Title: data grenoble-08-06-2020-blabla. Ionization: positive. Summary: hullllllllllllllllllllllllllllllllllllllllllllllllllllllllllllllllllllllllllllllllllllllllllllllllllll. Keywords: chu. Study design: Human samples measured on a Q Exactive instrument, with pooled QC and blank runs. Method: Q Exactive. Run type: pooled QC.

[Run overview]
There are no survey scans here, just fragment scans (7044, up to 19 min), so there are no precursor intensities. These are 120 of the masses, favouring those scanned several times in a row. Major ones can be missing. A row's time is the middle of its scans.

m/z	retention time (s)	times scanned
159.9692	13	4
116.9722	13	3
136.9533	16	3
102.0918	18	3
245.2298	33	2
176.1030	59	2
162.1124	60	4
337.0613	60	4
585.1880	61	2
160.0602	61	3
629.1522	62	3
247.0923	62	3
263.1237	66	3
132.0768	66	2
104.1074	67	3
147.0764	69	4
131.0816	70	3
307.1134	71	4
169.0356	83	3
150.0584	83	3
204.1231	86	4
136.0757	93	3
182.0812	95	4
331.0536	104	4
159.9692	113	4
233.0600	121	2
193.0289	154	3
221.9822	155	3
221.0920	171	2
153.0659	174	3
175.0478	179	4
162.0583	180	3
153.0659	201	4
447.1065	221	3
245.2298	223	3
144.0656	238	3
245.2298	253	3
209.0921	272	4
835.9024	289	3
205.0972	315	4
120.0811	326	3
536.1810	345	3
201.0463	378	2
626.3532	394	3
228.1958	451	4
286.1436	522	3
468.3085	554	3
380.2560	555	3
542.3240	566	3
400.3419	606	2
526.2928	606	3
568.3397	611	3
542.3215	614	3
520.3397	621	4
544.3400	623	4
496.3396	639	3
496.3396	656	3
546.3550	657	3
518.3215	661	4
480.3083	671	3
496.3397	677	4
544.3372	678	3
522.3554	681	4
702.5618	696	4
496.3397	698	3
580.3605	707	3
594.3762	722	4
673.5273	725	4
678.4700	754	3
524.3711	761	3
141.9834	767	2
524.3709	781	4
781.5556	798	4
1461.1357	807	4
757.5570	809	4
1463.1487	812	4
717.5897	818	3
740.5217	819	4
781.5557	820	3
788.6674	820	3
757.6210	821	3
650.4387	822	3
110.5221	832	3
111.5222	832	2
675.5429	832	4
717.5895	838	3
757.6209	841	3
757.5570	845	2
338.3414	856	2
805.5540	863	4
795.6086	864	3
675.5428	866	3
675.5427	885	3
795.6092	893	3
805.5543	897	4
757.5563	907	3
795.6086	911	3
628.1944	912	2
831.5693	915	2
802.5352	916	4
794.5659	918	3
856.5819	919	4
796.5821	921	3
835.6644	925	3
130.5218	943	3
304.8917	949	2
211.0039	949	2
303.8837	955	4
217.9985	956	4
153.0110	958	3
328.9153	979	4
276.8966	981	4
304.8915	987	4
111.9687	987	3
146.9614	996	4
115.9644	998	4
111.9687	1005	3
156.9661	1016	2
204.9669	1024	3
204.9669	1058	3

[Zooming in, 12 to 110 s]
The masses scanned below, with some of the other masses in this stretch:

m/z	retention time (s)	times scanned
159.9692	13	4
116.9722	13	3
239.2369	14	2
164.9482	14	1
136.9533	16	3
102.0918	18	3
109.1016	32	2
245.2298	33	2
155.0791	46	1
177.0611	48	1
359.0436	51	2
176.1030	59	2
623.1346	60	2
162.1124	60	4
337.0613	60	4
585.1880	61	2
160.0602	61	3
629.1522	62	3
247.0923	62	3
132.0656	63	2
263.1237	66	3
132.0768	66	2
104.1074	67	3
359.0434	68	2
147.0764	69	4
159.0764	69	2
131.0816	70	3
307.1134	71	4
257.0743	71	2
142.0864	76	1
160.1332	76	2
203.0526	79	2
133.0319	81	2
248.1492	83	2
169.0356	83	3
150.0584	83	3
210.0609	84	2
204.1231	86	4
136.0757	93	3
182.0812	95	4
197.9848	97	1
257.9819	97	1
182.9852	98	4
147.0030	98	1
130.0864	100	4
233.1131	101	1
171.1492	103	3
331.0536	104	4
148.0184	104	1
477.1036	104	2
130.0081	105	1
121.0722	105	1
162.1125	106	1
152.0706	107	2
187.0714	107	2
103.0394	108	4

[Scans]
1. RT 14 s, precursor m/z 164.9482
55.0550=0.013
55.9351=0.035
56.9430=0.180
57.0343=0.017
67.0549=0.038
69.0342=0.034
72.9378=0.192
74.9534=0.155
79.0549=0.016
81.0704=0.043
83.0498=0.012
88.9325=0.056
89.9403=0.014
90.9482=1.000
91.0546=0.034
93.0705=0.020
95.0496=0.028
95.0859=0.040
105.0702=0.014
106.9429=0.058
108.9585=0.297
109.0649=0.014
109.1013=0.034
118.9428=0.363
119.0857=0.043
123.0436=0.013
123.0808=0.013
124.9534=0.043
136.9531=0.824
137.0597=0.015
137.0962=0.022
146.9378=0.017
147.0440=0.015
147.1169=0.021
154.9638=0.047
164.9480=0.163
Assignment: Reads as inorganic or metal-containing ion. Estimated probability 0.80.

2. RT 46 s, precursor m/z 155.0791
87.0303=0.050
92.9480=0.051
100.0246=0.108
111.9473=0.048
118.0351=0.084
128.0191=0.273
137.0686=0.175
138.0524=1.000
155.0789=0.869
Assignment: C5H12N2O2, seen as [M+Na]+; assigned to Ornithine, NCCCC(N)C(=O)O. Estimated probability 0.92. Class: Carboxylic acids and derivatives.
Assigned peaks:
  137.0686 C5H10N2NaO+ loss of H2O
  138.0524 C5H9NNaO2+ loss of NH3
  155.0789 precursor
Candidates for C5H12N2O2 [M+Na]+, with the chance of each:
  Ornithine, NCCCC(N)C(=O)O: 0.92
  none of these: 0.08

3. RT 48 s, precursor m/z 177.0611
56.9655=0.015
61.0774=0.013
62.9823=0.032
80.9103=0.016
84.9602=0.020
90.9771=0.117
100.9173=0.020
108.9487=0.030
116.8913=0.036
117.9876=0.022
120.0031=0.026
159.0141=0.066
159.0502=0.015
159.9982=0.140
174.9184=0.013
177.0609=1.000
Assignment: Elutes with scan 2, and the two masses fit one molecule, C5H12N2O2, as [M+Na]+ there and [M+2Na-H]+ here. From this scan alone: Mass differences fit H2O to 159.0502, C3H9N to 117.9876.

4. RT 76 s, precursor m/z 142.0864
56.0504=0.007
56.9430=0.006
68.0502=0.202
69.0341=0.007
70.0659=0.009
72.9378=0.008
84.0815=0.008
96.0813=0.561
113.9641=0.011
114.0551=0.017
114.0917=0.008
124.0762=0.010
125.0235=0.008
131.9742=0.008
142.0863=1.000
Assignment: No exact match. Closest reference: 1-(morpholin-4-yl)cyclobutane-1-carboxylic acid, O=C(O)C1(N2CCOCC2)CCC1 ([M+H]+ 186.1125), shifted by -44.0262 (-C2H4O). Likely C7H11NO2, observed as [M+H]+. The link is tentative.
Assigned peaks:
  56.0504 C3H6N+ loss of C4H6O2
  68.0502 C4H6N+ loss of C3H6O2
  69.0341 C4H5O+ loss of C3H7NO
  70.0659 C4H8N+ loss of C3H4O2
  84.0815 C5H10N+ loss of C2H2O2
  96.0813 C6H10N+ loss of CH2O2
  124.0762 C7H10NO+ loss of H2O
  142.0863 precursor

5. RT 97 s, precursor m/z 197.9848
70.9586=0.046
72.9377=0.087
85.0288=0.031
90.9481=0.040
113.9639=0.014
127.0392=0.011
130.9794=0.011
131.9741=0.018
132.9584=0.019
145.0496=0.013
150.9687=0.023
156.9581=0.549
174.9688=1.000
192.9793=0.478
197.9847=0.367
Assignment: Reads as inorganic or metal-containing ion. Estimated probability 0.80.

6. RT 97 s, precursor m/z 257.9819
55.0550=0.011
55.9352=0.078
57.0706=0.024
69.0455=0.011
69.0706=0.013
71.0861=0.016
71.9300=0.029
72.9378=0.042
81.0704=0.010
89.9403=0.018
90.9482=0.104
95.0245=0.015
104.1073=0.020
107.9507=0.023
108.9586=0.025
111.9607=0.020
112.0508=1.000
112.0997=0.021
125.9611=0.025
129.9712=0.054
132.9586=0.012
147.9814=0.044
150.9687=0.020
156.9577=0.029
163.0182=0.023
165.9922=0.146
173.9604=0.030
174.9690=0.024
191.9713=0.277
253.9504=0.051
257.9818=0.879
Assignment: Reads as inorganic or metal-containing ion. Estimated probability 0.80.

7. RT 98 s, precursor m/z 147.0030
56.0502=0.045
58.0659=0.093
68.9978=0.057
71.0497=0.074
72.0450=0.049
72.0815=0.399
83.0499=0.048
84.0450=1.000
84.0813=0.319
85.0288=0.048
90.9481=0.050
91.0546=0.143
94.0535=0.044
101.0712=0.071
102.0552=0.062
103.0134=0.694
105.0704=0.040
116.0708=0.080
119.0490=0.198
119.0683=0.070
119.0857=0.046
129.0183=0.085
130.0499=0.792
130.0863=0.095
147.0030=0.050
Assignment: Mass differences fit CO2 to 103.0134.

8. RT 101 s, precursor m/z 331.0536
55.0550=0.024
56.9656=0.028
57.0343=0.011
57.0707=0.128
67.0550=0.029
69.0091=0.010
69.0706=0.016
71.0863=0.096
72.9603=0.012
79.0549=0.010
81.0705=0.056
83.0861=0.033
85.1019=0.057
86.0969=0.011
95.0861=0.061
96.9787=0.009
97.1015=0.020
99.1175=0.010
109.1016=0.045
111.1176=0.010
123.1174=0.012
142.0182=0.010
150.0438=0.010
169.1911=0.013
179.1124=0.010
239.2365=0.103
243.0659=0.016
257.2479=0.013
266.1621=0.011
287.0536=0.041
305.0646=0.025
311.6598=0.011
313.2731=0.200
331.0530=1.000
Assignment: Composition C10H16KN2O8+; not identified further. Estimated probability 0.95. Class: Carboxylic acids and derivatives. This ion alone may not settle the call.
Assigned peaks:
  55.0550 C4H7+
  57.0343 C3H5O+
  57.0707 C4H9+
  67.0550 C5H7+
  69.0091 C2HN2O+
  69.0706 C5H9+
  71.0863 C5H11+
  79.0549 C6H7+
  81.0705 C6H9+
  83.0861 C6H11+
  85.1019 C6H13+
  86.0969 C5H12N+
  95.0861 C7H11+
  97.1015 C7H13+
  99.1175 C7H15+
  109.1016 C8H13+
  111.1176 C8H15+
  331.0530 precursor

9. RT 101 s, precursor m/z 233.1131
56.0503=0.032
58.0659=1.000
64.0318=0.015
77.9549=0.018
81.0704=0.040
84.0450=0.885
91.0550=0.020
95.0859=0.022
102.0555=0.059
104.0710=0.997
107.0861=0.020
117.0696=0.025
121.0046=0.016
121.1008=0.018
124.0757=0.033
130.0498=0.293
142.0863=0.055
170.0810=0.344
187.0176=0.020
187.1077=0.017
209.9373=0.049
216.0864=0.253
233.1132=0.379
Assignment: Likely gamma-Glutamyl-2-aminobutyric acid, CCC(NC(=O)CCC(N)C(=O)O)C(=O)O (C9H16N2O5, [M+H]+). Estimated probability 0.83. Class: Carboxylic acids and derivatives.
Assigned peaks:
  58.0659 C3H8N+
  81.0704 C6H9+
  84.0450 C4H6NO+
  102.0555 C4H8NO2+
  104.0710 C4H10NO2+
  130.0498 C5H8NO3+
  142.0863 C7H12NO2+ loss of C2H5NO3
  170.0810 C8H12NO3+ loss of CH5NO2
  216.0864 C9H14NO5+ loss of NH3
  233.1132 precursor
Candidates for C9H16N2O5 [M+H]+, with the chance of each:
  gamma-Glutamyl-2-aminobutyric acid, CCC(NC(=O)CCC(N)C(=O)O)C(=O)O: 0.83
  none of these: 0.17

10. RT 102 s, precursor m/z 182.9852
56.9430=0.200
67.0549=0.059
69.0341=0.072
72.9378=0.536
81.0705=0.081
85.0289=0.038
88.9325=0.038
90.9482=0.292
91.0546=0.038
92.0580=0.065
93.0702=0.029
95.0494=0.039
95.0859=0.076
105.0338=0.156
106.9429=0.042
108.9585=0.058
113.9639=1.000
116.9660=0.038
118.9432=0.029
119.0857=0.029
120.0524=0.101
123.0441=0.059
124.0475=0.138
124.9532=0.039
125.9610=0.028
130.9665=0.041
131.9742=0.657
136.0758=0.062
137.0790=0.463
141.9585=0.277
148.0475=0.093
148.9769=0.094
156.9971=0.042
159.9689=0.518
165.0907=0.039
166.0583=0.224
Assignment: Reads as inorganic or metal-containing ion. Estimated probability 0.80.

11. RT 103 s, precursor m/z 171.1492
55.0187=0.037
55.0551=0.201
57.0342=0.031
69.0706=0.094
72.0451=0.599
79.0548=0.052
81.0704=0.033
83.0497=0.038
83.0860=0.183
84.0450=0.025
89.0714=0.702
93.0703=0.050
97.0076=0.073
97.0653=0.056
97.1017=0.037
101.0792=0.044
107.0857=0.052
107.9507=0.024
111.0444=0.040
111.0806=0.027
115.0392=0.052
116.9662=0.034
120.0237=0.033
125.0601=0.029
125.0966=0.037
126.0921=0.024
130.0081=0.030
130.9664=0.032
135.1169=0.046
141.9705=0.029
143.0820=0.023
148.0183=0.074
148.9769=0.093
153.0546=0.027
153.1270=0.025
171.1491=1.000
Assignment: Likely formula C9H18N2O ([M+H]+, ion C9H19N2O+). Estimated probability 0.89.
Assigned peaks:
  55.0187 C3H3O+
  55.0551 C4H7+
  57.0342 C3H5O+
  69.0706 C5H9+
  72.0451 C3H6NO+ loss of C6H13N
  79.0548 C6H7+
  81.0704 C6H9+ loss of C3H10N2O
  83.0497 C5H7O+ loss of C4H12N2
  83.0860 C6H11+ loss of C3H8N2O
  89.0714 C3H9N2O+ loss of C6H10
  93.0703 C7H9+
  97.0653 C6H9O+ loss of C3H10N2
  97.1017 C7H13+ loss of C2H6N2O
  107.0857 C8H11+
  125.0966 C8H13O+ loss of CH6N2
  171.1491 precursor
Candidates for C9H18N2O [M+H]+, with the chance of each:
  3-Cyclohexyl-1,1-dimethylurea, CN(C)C(=O)NC1CCCCC1: 0.48
  none of these: 0.52

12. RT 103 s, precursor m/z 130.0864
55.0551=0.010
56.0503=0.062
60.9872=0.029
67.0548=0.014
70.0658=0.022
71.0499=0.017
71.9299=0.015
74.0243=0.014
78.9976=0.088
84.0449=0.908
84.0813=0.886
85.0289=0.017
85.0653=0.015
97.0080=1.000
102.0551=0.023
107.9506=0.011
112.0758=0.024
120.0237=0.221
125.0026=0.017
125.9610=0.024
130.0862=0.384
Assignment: Composition C6H12NO2+; not identified further. Estimated probability 1.00.
Assigned peaks:
  56.0503 C3H6N+ loss of C3H6O2
  84.0449 C4H6NO+ loss of C2H6O
  84.0813 C5H10N+ loss of CH2O2
  130.0862 precursor
Candidates for C6H11NO2 [M+H]+, with the chance of each:
  Pipecolic acid, O=C(O)C1CCCCN1: 0.29
  2-iminohexanoic acid, CCCCC(=N)C(=O)O: 0.04
  2-imino-3-methylpentanoic acid, CCC(C)C(=N)C(=O)O: 0.03
  none of these: 0.64

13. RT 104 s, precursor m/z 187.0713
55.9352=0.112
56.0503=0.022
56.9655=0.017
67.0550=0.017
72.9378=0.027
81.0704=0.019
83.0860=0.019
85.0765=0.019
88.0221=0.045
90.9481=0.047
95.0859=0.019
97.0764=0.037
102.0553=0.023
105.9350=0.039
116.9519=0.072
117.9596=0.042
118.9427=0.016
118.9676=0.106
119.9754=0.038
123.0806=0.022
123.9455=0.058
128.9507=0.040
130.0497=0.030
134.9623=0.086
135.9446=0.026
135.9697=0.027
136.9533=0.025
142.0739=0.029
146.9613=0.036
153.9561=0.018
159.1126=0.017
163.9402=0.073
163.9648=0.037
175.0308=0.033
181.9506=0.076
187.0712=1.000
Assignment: Ion formula probably C7H11N2O4+. This spectrum alone may not be enough to confirm it.

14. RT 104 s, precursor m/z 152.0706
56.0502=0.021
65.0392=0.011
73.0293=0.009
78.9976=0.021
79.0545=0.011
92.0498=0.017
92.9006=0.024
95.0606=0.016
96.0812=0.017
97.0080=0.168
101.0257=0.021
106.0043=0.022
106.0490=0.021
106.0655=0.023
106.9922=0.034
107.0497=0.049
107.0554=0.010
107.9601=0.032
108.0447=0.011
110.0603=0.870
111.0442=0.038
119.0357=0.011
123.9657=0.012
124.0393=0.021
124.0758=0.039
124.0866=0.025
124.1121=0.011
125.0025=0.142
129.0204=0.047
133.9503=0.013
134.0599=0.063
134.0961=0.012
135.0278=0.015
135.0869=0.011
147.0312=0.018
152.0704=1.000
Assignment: Likely Acetaminophen, CC(=O)Nc1ccc(O)cc1 or a close isomer (C8H9NO2, [M+H]+). Estimated probability 0.71.
Assigned peaks:
  107.0497 C7H7O+ loss of CH3NO
  110.0603 C6H8NO+ loss of C2H2O
  111.0442 C6H7O2+ loss of C2H3N
  124.0758 C7H10NO+ loss of CO
  134.0599 C8H8NO+ loss of H2O
  152.0704 precursor
Candidates for C8H9NO2 [M+H]+, with the chance of each:
  Acetaminophen, CC(=O)Nc1ccc(O)cc1: 0.41
  none of these: 0.59

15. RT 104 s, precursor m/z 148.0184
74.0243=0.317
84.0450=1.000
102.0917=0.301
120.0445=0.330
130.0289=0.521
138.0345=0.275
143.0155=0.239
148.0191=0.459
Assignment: Fragments with one fitting formula: 84.0450 C4H6NO+, 74.0243 C2H4NO2+. Commonly read as 84.0450 (glutamate or glutamine fragment), though other structures fit.

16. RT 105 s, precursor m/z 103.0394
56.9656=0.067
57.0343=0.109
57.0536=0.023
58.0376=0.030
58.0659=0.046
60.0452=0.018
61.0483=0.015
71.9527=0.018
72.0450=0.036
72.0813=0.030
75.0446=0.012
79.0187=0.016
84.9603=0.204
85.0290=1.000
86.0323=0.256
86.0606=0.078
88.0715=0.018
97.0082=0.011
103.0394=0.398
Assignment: Ion formula probably C4H7O3+. Estimated probability 0.58.
Assigned peaks:
  57.0343 C3H5O+ loss of CH2O2
  85.0290 C4H5O2+ loss of H2O
  103.0394 precursor

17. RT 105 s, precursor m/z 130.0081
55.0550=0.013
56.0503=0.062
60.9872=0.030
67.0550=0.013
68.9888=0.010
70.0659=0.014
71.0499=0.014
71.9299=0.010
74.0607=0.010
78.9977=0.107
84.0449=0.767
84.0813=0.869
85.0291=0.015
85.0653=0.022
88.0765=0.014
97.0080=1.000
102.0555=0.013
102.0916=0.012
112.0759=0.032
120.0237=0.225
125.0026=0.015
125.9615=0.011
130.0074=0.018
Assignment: Probably not a sample metabolite as such: aluminium adduct ion, AlC3H5NO3+. Estimated probability 0.52.

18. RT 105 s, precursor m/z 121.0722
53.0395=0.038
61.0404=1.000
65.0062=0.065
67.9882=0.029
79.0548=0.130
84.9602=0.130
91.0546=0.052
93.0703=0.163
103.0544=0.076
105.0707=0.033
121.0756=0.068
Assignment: The ion at 61.0404 would be the monomer if this is a proton-bound dimer.

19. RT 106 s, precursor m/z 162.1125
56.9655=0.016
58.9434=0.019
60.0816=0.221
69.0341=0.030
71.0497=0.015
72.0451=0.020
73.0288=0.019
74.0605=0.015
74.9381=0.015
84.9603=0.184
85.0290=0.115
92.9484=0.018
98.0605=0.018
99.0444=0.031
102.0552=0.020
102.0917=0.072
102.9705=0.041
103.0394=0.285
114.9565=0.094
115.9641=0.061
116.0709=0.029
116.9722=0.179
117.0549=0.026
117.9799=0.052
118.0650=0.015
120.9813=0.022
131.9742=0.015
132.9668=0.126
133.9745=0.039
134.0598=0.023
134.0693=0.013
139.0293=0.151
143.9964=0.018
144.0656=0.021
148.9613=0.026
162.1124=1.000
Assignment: Composition C7H16NO3+; not identified further. A better scan would help confirm this.

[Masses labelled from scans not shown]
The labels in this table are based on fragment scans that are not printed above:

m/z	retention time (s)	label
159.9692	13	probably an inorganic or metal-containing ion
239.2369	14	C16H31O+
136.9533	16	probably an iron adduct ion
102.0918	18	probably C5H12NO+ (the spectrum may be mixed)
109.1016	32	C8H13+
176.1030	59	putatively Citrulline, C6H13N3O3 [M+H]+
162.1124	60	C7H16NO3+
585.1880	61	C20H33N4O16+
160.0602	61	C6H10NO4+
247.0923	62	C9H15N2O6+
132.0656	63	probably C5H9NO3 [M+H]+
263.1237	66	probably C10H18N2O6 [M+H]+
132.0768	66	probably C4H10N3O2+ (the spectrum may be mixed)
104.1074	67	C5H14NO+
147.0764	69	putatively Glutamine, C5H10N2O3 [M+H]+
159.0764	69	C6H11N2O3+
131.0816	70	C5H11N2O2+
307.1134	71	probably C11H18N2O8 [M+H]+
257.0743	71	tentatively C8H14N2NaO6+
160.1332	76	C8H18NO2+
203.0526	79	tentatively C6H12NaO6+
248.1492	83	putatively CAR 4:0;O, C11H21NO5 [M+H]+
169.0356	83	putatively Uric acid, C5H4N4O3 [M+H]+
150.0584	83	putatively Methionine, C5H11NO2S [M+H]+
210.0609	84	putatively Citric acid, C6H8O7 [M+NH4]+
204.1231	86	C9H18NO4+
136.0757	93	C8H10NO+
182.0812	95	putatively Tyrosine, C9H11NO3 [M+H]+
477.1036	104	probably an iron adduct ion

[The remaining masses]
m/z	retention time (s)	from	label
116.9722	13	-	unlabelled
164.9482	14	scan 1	probably an inorganic or metal-containing ion
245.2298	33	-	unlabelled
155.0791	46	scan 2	Ornithine, C5H12N2O2 [M+Na]+
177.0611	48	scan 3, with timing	probably [M+2Na-H]+ of the molecule that gives 155.0791 (Ornithine)
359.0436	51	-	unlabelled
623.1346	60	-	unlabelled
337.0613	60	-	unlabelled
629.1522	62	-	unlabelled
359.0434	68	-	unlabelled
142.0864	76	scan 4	probably C7H11NO2 [M+H]+
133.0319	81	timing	probably [M+H-NH3]+ of the molecule that gives 150.0584 (putatively Methionine)
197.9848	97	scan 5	probably an inorganic or metal-containing ion
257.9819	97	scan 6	probably an inorganic or metal-containing ion
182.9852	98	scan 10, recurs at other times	probably an inorganic or metal-containing ion (perhaps background, or a peak's tail)
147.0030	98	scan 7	unlabelled
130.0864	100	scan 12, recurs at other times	C6H12NO2+ (perhaps background, or a peak's tail)
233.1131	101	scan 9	likely gamma-Glutamyl-2-aminobutyric acid, C9H16N2O5 [M+H]+
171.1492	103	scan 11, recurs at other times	probably C9H18N2O [M+H]+ (perhaps background, or a peak's tail)
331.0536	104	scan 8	probably C10H16KN2O8+
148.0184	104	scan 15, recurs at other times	unlabelled (perhaps background, or a peak's tail)
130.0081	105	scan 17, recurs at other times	probably an aluminium adduct ion (perhaps background, or a peak's tail)
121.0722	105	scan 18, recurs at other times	unlabelled (perhaps background, or a peak's tail)
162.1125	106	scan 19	probably C7H16NO3+
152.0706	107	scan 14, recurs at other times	likely Acetaminophen or an isomer, C8H9NO2 [M+H]+ (perhaps background, or a peak's tail)
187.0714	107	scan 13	tentatively C7H11N2O4+
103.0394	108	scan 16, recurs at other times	tentatively C4H7O3+ (perhaps background, or a peak's tail)

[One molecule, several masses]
- At 46 s, 2 masses probably come from one molecule, Ornithine (C5H12N2O2): 155.0791 [M+Na]+ and 177.0611 [M+2Na-H]+.
- At 83 s, 2 masses probably come from one molecule, putatively Methionine (C5H11NO2S): 150.0584 [M+H]+ and 133.0319 [M+H-NH3]+.